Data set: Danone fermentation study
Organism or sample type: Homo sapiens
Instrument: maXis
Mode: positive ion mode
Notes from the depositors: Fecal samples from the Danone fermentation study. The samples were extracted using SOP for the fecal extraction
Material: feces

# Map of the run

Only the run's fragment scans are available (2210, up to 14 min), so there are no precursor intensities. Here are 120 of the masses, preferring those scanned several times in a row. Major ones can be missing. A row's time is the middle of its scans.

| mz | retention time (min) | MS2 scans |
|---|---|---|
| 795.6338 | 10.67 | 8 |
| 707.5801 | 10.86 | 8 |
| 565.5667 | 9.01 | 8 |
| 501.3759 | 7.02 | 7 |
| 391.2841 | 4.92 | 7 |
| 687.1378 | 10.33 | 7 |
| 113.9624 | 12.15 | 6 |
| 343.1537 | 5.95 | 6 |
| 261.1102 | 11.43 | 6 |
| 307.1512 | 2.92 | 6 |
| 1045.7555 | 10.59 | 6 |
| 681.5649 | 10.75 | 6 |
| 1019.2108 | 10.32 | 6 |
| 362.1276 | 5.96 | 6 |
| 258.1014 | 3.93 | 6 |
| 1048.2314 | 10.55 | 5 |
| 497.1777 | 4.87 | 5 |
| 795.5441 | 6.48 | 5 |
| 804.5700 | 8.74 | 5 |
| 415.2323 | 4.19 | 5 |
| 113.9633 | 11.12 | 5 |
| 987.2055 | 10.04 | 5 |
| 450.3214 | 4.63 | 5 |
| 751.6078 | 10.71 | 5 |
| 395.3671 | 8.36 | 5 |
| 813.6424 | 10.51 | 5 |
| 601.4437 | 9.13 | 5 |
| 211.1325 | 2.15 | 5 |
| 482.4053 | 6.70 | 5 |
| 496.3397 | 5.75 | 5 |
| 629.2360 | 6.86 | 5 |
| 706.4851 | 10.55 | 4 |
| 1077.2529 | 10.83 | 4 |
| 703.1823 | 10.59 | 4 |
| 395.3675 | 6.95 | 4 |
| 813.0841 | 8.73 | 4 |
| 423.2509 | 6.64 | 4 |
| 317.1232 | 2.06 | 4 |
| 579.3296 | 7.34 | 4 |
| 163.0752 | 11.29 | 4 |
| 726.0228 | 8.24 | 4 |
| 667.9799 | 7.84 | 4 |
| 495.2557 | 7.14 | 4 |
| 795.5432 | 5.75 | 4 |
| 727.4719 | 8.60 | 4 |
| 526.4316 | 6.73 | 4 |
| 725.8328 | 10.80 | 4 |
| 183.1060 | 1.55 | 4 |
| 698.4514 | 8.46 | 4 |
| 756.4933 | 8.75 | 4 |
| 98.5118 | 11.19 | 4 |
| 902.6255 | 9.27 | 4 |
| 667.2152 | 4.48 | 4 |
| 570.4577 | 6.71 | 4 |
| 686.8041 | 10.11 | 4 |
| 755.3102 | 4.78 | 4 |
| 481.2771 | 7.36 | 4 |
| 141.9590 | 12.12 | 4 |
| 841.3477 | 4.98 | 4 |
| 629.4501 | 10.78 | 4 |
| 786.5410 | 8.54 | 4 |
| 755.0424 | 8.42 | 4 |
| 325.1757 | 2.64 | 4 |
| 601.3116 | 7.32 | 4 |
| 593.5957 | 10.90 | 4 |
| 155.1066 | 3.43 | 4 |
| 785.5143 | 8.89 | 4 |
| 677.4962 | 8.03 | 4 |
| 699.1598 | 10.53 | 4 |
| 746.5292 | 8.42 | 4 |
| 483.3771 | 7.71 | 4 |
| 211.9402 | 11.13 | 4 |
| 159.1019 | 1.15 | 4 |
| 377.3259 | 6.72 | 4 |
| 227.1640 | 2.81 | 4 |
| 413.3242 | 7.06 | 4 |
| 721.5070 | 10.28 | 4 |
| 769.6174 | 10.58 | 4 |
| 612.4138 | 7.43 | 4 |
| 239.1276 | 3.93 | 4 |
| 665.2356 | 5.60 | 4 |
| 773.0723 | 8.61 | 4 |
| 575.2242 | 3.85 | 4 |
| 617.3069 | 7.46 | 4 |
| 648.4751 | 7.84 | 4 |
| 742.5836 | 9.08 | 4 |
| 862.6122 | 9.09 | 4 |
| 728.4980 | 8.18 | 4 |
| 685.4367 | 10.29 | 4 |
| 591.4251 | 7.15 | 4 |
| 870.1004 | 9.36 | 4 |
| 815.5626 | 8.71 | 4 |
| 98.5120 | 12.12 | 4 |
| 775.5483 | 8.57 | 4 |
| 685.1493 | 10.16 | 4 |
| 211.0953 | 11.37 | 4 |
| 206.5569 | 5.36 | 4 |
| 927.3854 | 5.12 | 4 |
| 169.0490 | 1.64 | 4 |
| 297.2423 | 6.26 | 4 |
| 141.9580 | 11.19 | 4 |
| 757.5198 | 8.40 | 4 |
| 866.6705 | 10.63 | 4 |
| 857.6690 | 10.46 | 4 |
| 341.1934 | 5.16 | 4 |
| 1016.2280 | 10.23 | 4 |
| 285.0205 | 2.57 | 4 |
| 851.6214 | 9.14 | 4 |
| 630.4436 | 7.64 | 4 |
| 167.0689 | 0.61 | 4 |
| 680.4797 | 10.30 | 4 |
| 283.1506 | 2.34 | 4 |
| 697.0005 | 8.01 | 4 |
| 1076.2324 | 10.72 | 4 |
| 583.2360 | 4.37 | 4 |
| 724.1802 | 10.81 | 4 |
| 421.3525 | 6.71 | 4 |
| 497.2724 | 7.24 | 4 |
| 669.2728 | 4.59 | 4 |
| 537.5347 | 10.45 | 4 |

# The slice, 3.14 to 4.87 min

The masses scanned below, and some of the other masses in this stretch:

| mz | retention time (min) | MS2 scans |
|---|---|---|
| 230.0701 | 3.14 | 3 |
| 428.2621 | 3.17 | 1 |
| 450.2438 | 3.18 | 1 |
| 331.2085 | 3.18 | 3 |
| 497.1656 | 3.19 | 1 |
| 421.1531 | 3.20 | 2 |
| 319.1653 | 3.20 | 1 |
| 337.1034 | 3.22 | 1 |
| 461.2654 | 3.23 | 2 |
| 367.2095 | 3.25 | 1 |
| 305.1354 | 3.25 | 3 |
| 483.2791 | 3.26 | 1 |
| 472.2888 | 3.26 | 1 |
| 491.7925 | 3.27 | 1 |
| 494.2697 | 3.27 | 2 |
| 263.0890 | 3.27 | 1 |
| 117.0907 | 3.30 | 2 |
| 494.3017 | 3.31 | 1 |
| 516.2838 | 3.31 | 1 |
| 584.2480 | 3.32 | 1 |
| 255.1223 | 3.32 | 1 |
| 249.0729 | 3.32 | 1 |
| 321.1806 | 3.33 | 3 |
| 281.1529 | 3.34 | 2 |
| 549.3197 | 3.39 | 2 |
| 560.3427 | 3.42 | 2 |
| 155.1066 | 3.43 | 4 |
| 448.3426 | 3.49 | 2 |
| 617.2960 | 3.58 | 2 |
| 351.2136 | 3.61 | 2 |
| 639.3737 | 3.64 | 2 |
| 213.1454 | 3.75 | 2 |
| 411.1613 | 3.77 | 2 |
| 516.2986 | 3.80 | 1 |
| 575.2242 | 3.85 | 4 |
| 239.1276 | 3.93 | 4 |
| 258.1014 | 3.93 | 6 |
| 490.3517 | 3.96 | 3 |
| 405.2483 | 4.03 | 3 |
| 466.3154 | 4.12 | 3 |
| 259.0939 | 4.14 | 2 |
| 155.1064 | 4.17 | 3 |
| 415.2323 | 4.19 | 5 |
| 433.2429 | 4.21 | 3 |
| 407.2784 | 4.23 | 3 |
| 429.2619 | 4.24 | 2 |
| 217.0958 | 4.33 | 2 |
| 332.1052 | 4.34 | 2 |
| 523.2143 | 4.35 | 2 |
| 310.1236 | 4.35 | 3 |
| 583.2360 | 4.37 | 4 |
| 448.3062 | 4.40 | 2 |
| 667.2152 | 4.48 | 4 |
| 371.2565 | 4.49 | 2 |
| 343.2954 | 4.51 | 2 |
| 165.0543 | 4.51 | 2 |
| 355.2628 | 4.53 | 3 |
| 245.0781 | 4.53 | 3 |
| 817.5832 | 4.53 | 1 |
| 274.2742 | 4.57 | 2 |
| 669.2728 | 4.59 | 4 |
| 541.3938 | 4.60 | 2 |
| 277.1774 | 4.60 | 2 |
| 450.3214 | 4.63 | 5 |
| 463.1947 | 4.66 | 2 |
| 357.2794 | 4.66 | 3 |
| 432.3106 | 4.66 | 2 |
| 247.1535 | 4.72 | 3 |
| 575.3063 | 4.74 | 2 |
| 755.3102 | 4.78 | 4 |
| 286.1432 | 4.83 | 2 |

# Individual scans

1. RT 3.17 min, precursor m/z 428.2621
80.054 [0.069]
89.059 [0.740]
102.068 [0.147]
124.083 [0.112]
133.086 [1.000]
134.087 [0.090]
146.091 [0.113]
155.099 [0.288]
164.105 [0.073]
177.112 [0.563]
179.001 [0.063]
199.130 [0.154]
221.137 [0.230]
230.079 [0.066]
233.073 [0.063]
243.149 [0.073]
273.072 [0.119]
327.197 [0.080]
Ion formula probably C22H38NO7+. A better scan would help confirm this. Estimated probability 0.81.
Peak formulas, by exact mass:
89.059 = C4H9O2+
133.086 = C6H13O3+
177.112 = C8H17O4+
221.137 = C10H21O5+

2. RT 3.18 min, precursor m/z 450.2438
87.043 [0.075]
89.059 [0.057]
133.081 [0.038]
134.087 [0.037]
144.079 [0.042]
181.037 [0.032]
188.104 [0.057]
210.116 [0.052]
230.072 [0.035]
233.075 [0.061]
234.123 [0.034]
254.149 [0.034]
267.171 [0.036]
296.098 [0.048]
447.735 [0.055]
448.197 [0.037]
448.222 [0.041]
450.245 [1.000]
Ion formula probably C22H37NNaO7+. Another ion of the same compound would help confirm this.

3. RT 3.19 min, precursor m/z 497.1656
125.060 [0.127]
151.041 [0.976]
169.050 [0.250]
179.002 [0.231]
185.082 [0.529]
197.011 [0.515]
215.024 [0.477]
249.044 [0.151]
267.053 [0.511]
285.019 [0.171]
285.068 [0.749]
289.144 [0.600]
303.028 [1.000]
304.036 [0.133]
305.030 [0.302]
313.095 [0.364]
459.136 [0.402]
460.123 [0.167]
Ion formula C23H29O12+; adduct and structure open. A better scan would help confirm this. Some main peaks are unassigned, so the spectrum may be mixed.

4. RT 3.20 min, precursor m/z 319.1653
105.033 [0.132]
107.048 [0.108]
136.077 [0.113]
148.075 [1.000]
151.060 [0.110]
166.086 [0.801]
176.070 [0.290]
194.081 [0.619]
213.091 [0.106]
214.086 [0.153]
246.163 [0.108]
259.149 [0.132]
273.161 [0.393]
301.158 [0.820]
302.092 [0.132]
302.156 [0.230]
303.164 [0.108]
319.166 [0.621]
C17H23N2O4+; most likely C17H22N2O4 as [M+H]+. No structure assigned. Estimated probability 0.89.
Candidates for C17H22N2O4 [M+H]+, with the chance of each:
CCc1c(Cc2[nH]c(C(=O)O)c(C)c2CC)[nH]c(C(=O)O)c1C: 10%
other: 90%
Peak formulas, by exact mass:
105.033 = C7H5O+
148.075 = C9H10NO+
166.086 = C9H12NO2+
176.070 = C10H10NO2+
194.081 = C10H12NO3+
213.091 = C14H13O2+
214.086 = C13H12NO2+
319.166 = precursor

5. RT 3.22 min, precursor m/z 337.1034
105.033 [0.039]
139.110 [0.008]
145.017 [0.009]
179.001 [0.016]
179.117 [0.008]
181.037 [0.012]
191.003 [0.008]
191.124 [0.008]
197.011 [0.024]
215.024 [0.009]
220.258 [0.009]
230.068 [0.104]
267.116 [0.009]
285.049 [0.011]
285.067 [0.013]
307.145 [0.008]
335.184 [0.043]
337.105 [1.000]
Ion formula probably C18H18NaO5+. A better scan would help confirm this.

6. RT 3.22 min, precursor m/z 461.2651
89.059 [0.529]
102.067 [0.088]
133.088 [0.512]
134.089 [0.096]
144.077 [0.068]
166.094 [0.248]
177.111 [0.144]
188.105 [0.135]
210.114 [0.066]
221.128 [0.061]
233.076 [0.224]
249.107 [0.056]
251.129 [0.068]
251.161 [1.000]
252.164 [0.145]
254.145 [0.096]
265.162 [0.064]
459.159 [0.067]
Ion formula probably C25H37N2O6+. A better scan would help confirm this. Estimated probability 0.78.
Peak formulas, by exact mass:
221.128 = C12H17N2O2+
233.076 = C8H13N2O6+
249.107 = C9H17N2O6+
251.161 = C10H23N2O5+

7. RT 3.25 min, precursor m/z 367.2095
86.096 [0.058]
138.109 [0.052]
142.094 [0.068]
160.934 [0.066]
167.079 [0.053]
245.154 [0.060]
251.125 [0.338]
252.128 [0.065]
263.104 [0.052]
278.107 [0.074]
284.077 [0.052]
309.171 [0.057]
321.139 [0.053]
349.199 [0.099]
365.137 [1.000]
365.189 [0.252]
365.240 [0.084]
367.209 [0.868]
Ion formula probably C18H32NaO6+. A better scan would help confirm this.

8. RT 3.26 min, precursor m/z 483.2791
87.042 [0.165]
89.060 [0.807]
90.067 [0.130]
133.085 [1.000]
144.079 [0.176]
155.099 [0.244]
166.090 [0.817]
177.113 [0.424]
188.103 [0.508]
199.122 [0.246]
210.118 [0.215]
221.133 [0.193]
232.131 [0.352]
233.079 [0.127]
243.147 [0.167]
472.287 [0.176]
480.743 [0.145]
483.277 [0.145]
Fragments with one fitting formula: 89.060 C4H9O2+. No formula scored well. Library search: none.

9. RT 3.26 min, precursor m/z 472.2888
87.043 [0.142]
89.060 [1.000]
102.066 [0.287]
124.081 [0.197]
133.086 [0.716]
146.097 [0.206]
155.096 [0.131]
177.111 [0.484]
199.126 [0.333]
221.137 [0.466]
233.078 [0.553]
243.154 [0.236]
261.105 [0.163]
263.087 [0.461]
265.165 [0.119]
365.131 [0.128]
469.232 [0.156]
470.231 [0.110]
Ion formula C24H42NO8+; adduct and structure open. A better scan would help confirm this.

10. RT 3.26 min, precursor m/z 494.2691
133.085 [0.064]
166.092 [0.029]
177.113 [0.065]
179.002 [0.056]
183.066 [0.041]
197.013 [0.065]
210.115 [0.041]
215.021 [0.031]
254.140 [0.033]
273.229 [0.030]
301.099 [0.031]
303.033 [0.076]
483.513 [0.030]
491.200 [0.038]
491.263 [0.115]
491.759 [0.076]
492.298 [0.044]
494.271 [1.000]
Ion formula probably C24H41NNaO8+. Another ion of the same compound would help confirm this.

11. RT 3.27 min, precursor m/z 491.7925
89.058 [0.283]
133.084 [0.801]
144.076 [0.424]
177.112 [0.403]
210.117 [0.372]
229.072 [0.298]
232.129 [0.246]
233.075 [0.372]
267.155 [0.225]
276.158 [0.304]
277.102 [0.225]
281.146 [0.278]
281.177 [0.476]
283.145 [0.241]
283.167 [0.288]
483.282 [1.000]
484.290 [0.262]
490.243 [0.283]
Fragments with one fitting formula: 144.076 C5H10N3O2+. No formula scored well. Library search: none.

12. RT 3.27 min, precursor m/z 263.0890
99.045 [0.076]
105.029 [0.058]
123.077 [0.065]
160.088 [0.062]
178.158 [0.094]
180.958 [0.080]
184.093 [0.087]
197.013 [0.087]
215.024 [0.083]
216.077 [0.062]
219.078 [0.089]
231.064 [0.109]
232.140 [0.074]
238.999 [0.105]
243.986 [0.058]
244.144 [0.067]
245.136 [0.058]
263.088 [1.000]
Ion formula probably C12H16NaO5+. A better scan would help confirm this.

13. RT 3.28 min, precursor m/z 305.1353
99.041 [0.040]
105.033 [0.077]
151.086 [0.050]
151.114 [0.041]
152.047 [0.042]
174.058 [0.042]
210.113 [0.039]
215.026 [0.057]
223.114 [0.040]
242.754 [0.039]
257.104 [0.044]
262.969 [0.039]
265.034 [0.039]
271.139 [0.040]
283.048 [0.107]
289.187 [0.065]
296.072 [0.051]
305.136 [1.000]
Ion formula probably C15H22NaO5+. A better scan would help confirm this.

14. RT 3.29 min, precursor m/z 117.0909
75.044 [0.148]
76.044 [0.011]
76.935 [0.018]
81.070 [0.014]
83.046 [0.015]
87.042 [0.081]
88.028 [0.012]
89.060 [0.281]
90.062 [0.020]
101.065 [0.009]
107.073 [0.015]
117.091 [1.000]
C6H13O2+; most likely C6H12O2 as [M+H]+. No structure assigned. A better scan would help confirm this. Estimated probability 0.92.
Candidates for C6H12O2 [M+H]+, with the chance of each:
hexanoate, CCCCCC(=O)O: 21%
2-Methylvaleric Acid, CCCC(C)C(=O)O: 10%
ethyl butanoate, CCCC(=O)OCC: 10%
Methyl pentanoate, CCCCC(=O)OC: 8%
2-ethylbutyric acid, CCC(CC)C(=O)O: 6%
other: 45%
Peak formulas, by exact mass:
75.044 = C3H7O2+
81.070 = C6H9+
89.060 = C4H9O2+
117.091 = precursor

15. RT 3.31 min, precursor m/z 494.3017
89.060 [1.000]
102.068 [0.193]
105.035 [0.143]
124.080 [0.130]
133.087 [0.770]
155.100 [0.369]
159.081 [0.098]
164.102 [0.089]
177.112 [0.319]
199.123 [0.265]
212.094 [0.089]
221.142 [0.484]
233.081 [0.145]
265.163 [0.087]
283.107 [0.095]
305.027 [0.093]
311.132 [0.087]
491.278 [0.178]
Fragments with one fitting formula: 133.087 C6H13O3+, 89.060 C4H9O2+. No formula scored well. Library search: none.

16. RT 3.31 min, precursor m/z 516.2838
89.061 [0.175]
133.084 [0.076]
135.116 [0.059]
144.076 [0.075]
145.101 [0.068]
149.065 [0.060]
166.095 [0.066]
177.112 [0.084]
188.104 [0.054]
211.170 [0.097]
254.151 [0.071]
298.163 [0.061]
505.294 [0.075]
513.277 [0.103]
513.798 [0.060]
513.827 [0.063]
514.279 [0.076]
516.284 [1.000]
Fragments with one fitting formula: 145.101 C11H13+, 144.076 C5H10N3O2+, 135.116 C10H15+, 89.061 C4H9O2+. No formula scored well. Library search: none.

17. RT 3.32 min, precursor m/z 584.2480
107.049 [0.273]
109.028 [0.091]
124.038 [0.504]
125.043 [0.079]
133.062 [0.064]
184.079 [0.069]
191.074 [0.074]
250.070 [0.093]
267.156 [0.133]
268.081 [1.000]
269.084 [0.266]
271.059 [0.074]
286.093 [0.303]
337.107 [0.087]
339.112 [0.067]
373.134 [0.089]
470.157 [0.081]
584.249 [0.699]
Ion formula probably C30H35N5NaO6+. Estimated probability 0.67.
Peak formulas, by exact mass:
107.049 = C7H7O+
109.028 = C6H5O2+
124.038 = C6H6NO2+
133.062 = C7H10NaO+
339.112 = C22H15N2O2+
584.249 = precursor

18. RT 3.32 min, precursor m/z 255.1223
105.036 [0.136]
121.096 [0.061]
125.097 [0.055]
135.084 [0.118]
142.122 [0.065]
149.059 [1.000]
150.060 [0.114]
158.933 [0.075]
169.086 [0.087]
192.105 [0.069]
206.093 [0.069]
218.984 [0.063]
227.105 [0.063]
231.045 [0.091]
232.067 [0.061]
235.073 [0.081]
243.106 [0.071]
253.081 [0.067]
C13H19O5+; most likely C13H18O5 as [M+H]+. No structure assigned. A better scan would help confirm this. Estimated probability 0.75.
Candidates for C13H18O5 [M+H]+, with the chance of each:
2-[2-(2-hydroxyethoxy)ethoxy]ethyl benzoate, O=C(OCCOCCOCCO)c1ccccc1: 21%
CCOC1OC=C(C(=O)OC)C2CC=C(CO)C12: 3%
other: 76%
Peak formulas, by exact mass:
149.059 = C9H9O2+
169.086 = C9H13O3+

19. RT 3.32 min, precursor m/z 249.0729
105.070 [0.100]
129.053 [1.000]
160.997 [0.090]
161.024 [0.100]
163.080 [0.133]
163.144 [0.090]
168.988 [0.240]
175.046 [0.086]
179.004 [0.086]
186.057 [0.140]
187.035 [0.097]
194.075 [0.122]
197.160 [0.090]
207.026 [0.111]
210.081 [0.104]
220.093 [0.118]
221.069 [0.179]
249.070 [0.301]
Losses from the precursor: C3H6 to 207.026. Fragments with one fitting formula: 105.070 C8H9+. No formula scored well. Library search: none.

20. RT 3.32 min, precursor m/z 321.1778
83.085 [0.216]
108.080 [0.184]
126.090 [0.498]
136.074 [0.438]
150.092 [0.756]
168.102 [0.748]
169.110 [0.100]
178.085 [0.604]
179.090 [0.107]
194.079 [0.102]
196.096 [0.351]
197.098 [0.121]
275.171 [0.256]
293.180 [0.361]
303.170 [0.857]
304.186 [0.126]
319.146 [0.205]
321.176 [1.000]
Fragments with one fitting formula: 108.080 C7H10N+, 83.085 C6H11+. No formula scored well. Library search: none.

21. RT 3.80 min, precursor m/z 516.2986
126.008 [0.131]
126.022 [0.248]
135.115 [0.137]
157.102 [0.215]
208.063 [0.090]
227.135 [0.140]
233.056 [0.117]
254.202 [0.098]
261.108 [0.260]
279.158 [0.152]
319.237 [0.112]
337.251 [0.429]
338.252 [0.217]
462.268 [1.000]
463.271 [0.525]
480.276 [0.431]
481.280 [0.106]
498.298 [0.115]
C26H46NO7S+; most likely C26H45NO7S as [M+H]+. No structure assigned. Estimated probability 0.81. Class: Steroids and steroid derivatives.
Candidates for C26H45NO7S [M+H]+, with the chance of each:
taurohyocholic acid, CC(CCC(=O)NCCS(=O)(=O)O)C1CCC2C3C(O)C(O)C4CC(O)CCC4(C)C3CCC12C: 22%
CC(CCC(=O)NCCS(=O)(=O)O)C1CCC2C3(O)CCC4CC(O)CCC4(C)C3CC(O)C12C: 5%
other: 73%
Peak formulas, by exact mass:
126.022 = C2H8NO3S+
157.102 = C12H13+
208.063 = C7H14NO4S+
279.158 = C16H23O4+
337.251 = C24H33O+
462.268 = C26H40NO4S+
463.271 = C23H43O7S+
480.276 = C26H42NO5S+

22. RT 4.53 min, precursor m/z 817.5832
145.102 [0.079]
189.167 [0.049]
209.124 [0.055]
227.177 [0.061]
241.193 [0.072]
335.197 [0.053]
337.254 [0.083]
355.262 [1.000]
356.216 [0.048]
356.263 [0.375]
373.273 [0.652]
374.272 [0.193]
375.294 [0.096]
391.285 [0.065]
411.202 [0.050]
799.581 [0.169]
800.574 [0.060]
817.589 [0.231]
Ion formula C48H81O10+; adduct and structure open. Estimated probability 1.00. Class: Steroids and steroid derivatives.
Peak formulas, by exact mass:
145.102 = C11H13+
337.254 = C24H33O+
355.262 = C24H35O2+
373.273 = C24H37O3+
391.285 = C24H39O4+
411.202 = C21H31O8+
817.589 = precursor

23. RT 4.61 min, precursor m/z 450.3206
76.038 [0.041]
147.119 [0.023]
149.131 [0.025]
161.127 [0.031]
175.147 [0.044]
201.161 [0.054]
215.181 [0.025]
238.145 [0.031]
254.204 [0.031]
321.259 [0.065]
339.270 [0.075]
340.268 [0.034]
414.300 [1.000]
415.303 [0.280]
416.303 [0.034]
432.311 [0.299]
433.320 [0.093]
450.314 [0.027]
[M+H]+, C26H43NO5, OC(=O)CNC(=O)CCC(C)C1CCC2C3C(O)CC4CC(O)CCC4(C)C3CCC12C, Glycoursodeoxycholic acid [level 2] Alternative with the same formula: Glycohyodeoxycholic acid (CC(CCC(=O)NCC(=O)O)C1CCC2C3CC(O)C4CC(O)CCC4(C)C3CCC12C). Compound class: Lipids and lipid-like molecules / Steroids and steroid derivatives.
Peak formulas, by exact mass:
175.147 = C13H19+
321.259 = C24H33+
339.270 = C24H35O+
414.300 = C26H40NO3+
432.311 = C26H42NO4+

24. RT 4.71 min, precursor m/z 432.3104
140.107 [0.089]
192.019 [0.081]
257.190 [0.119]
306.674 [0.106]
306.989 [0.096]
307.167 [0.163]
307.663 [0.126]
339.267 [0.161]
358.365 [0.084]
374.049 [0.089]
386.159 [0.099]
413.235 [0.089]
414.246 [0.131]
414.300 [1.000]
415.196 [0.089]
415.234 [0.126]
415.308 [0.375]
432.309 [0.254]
Elutes with scan 23, and together they fit one molecule, C26H43NO5, as [M+H]+ there and [M+H-H2O]+ here. The ion is then C26H42NO4+.
Peak formulas, by exact mass:
140.107 = C8H14NO+
257.190 = C18H25O+
339.267 = C24H35O+
414.300 = C26H40NO3+
415.308 = C26H41NO3+•
432.309 = precursor

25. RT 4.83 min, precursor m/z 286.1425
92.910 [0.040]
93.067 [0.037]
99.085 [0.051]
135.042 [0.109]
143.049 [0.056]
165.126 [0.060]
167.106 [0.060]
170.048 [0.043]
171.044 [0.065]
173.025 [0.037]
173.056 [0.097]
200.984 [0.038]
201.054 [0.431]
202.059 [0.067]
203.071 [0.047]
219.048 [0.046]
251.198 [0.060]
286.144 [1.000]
Ion formula C17H20NO3+; adduct and structure open. Estimated probability 0.97. Class: Benzodioxoles.
Peak formulas, by exact mass:
143.049 = C10H7O+
165.126 = C11H17O+
167.106 = C10H15O2+
171.044 = C11H7O2+
201.054 = C12H9O3+
203.071 = C12H11O3+
286.144 = precursor

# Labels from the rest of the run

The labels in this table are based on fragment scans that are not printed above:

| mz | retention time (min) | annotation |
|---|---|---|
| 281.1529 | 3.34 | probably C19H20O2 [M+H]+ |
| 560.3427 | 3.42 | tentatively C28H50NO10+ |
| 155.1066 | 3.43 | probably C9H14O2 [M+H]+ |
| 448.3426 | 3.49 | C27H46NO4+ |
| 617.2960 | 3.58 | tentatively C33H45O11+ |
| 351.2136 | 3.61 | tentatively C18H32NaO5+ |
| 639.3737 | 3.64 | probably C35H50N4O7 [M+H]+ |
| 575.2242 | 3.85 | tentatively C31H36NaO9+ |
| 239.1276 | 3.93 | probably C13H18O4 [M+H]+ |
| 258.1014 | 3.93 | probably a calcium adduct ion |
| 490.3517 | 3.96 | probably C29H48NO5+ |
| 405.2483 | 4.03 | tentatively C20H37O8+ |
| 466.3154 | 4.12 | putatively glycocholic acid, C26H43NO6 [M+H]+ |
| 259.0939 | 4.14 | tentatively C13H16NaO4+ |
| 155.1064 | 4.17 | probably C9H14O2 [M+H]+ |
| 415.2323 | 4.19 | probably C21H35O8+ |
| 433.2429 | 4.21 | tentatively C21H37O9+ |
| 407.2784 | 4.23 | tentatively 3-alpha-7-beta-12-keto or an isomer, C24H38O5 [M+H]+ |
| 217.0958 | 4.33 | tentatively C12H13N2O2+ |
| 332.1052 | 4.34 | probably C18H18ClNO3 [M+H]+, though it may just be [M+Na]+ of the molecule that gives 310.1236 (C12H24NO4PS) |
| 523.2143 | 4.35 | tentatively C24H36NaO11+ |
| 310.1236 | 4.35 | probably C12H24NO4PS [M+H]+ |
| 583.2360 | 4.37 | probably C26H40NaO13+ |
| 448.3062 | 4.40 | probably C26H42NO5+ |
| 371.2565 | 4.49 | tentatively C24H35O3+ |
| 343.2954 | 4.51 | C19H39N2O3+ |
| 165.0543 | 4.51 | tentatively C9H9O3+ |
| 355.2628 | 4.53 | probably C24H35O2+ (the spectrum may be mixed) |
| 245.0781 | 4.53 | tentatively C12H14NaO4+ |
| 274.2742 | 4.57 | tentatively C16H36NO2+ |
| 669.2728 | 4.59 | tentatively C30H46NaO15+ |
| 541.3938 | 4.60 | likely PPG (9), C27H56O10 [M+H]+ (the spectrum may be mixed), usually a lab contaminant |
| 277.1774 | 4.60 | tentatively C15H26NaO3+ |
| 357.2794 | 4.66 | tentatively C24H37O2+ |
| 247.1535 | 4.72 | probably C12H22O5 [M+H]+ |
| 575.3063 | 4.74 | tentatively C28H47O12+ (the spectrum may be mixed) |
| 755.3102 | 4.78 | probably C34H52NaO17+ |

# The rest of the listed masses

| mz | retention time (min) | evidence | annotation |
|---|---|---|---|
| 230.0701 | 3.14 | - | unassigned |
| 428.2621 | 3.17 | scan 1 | tentatively C22H38NO7+ |
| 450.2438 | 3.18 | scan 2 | tentatively C22H37NNaO7+ |
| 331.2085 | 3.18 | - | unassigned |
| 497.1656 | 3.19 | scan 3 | probably C23H29O12+ (the spectrum may be mixed) |
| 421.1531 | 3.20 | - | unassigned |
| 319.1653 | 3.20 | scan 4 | probably C17H22N2O4 [M+H]+ |
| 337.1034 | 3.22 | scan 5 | tentatively C18H18NaO5+ |
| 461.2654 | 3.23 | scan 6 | tentatively C25H37N2O6+ |
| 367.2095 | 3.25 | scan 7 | tentatively C18H32NaO6+ |
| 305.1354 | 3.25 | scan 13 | tentatively C15H22NaO5+ |
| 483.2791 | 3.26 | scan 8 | unassigned |
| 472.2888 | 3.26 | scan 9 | probably C24H42NO8+ |
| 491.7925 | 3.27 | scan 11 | unassigned |
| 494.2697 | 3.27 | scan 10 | tentatively C24H41NNaO8+ |
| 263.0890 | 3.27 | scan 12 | tentatively C12H16NaO5+ |
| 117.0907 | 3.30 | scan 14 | probably C6H12O2 [M+H]+ |
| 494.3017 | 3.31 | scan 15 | unassigned |
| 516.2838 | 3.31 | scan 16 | unassigned |
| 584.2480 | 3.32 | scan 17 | tentatively C30H35N5NaO6+ |
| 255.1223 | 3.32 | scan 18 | probably C13H18O5 [M+H]+ |
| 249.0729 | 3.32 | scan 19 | unassigned |
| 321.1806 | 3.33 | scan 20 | unassigned |
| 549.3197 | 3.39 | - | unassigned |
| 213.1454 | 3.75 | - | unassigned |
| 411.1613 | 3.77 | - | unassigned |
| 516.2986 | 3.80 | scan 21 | probably C26H45NO7S [M+H]+ |
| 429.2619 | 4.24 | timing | probably [M+Na]+ of the molecule that gives 407.2784 (tentatively 3-alpha-7-beta-12-keto or an isomer) |
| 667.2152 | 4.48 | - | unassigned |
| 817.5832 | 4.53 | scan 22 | C48H81O10+ |
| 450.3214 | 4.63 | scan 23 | putatively Glycoursodeoxycholic acid or an isomer, C26H43NO5 [M+H]+ |
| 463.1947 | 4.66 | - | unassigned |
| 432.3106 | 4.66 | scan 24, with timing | probably [M+H-H2O]+ of the molecule that gives 450.3214 (putatively Glycoursodeoxycholic acid or an isomer) |
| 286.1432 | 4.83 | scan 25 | C17H20NO3+ |

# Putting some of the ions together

- At 4.23 min, 2 masses probably come from one molecule, tentatively 3-alpha-7-beta-12-keto or an isomer (C24H38O5): 407.2784 [M+H]+ and 429.2619 [M+Na]+.
- At 4.63 min, 2 masses probably come from one molecule, putatively Glycoursodeoxycholic acid or an isomer (C26H43NO5): 450.3214 [M+H]+ and 432.3106 [M+H-H2O]+.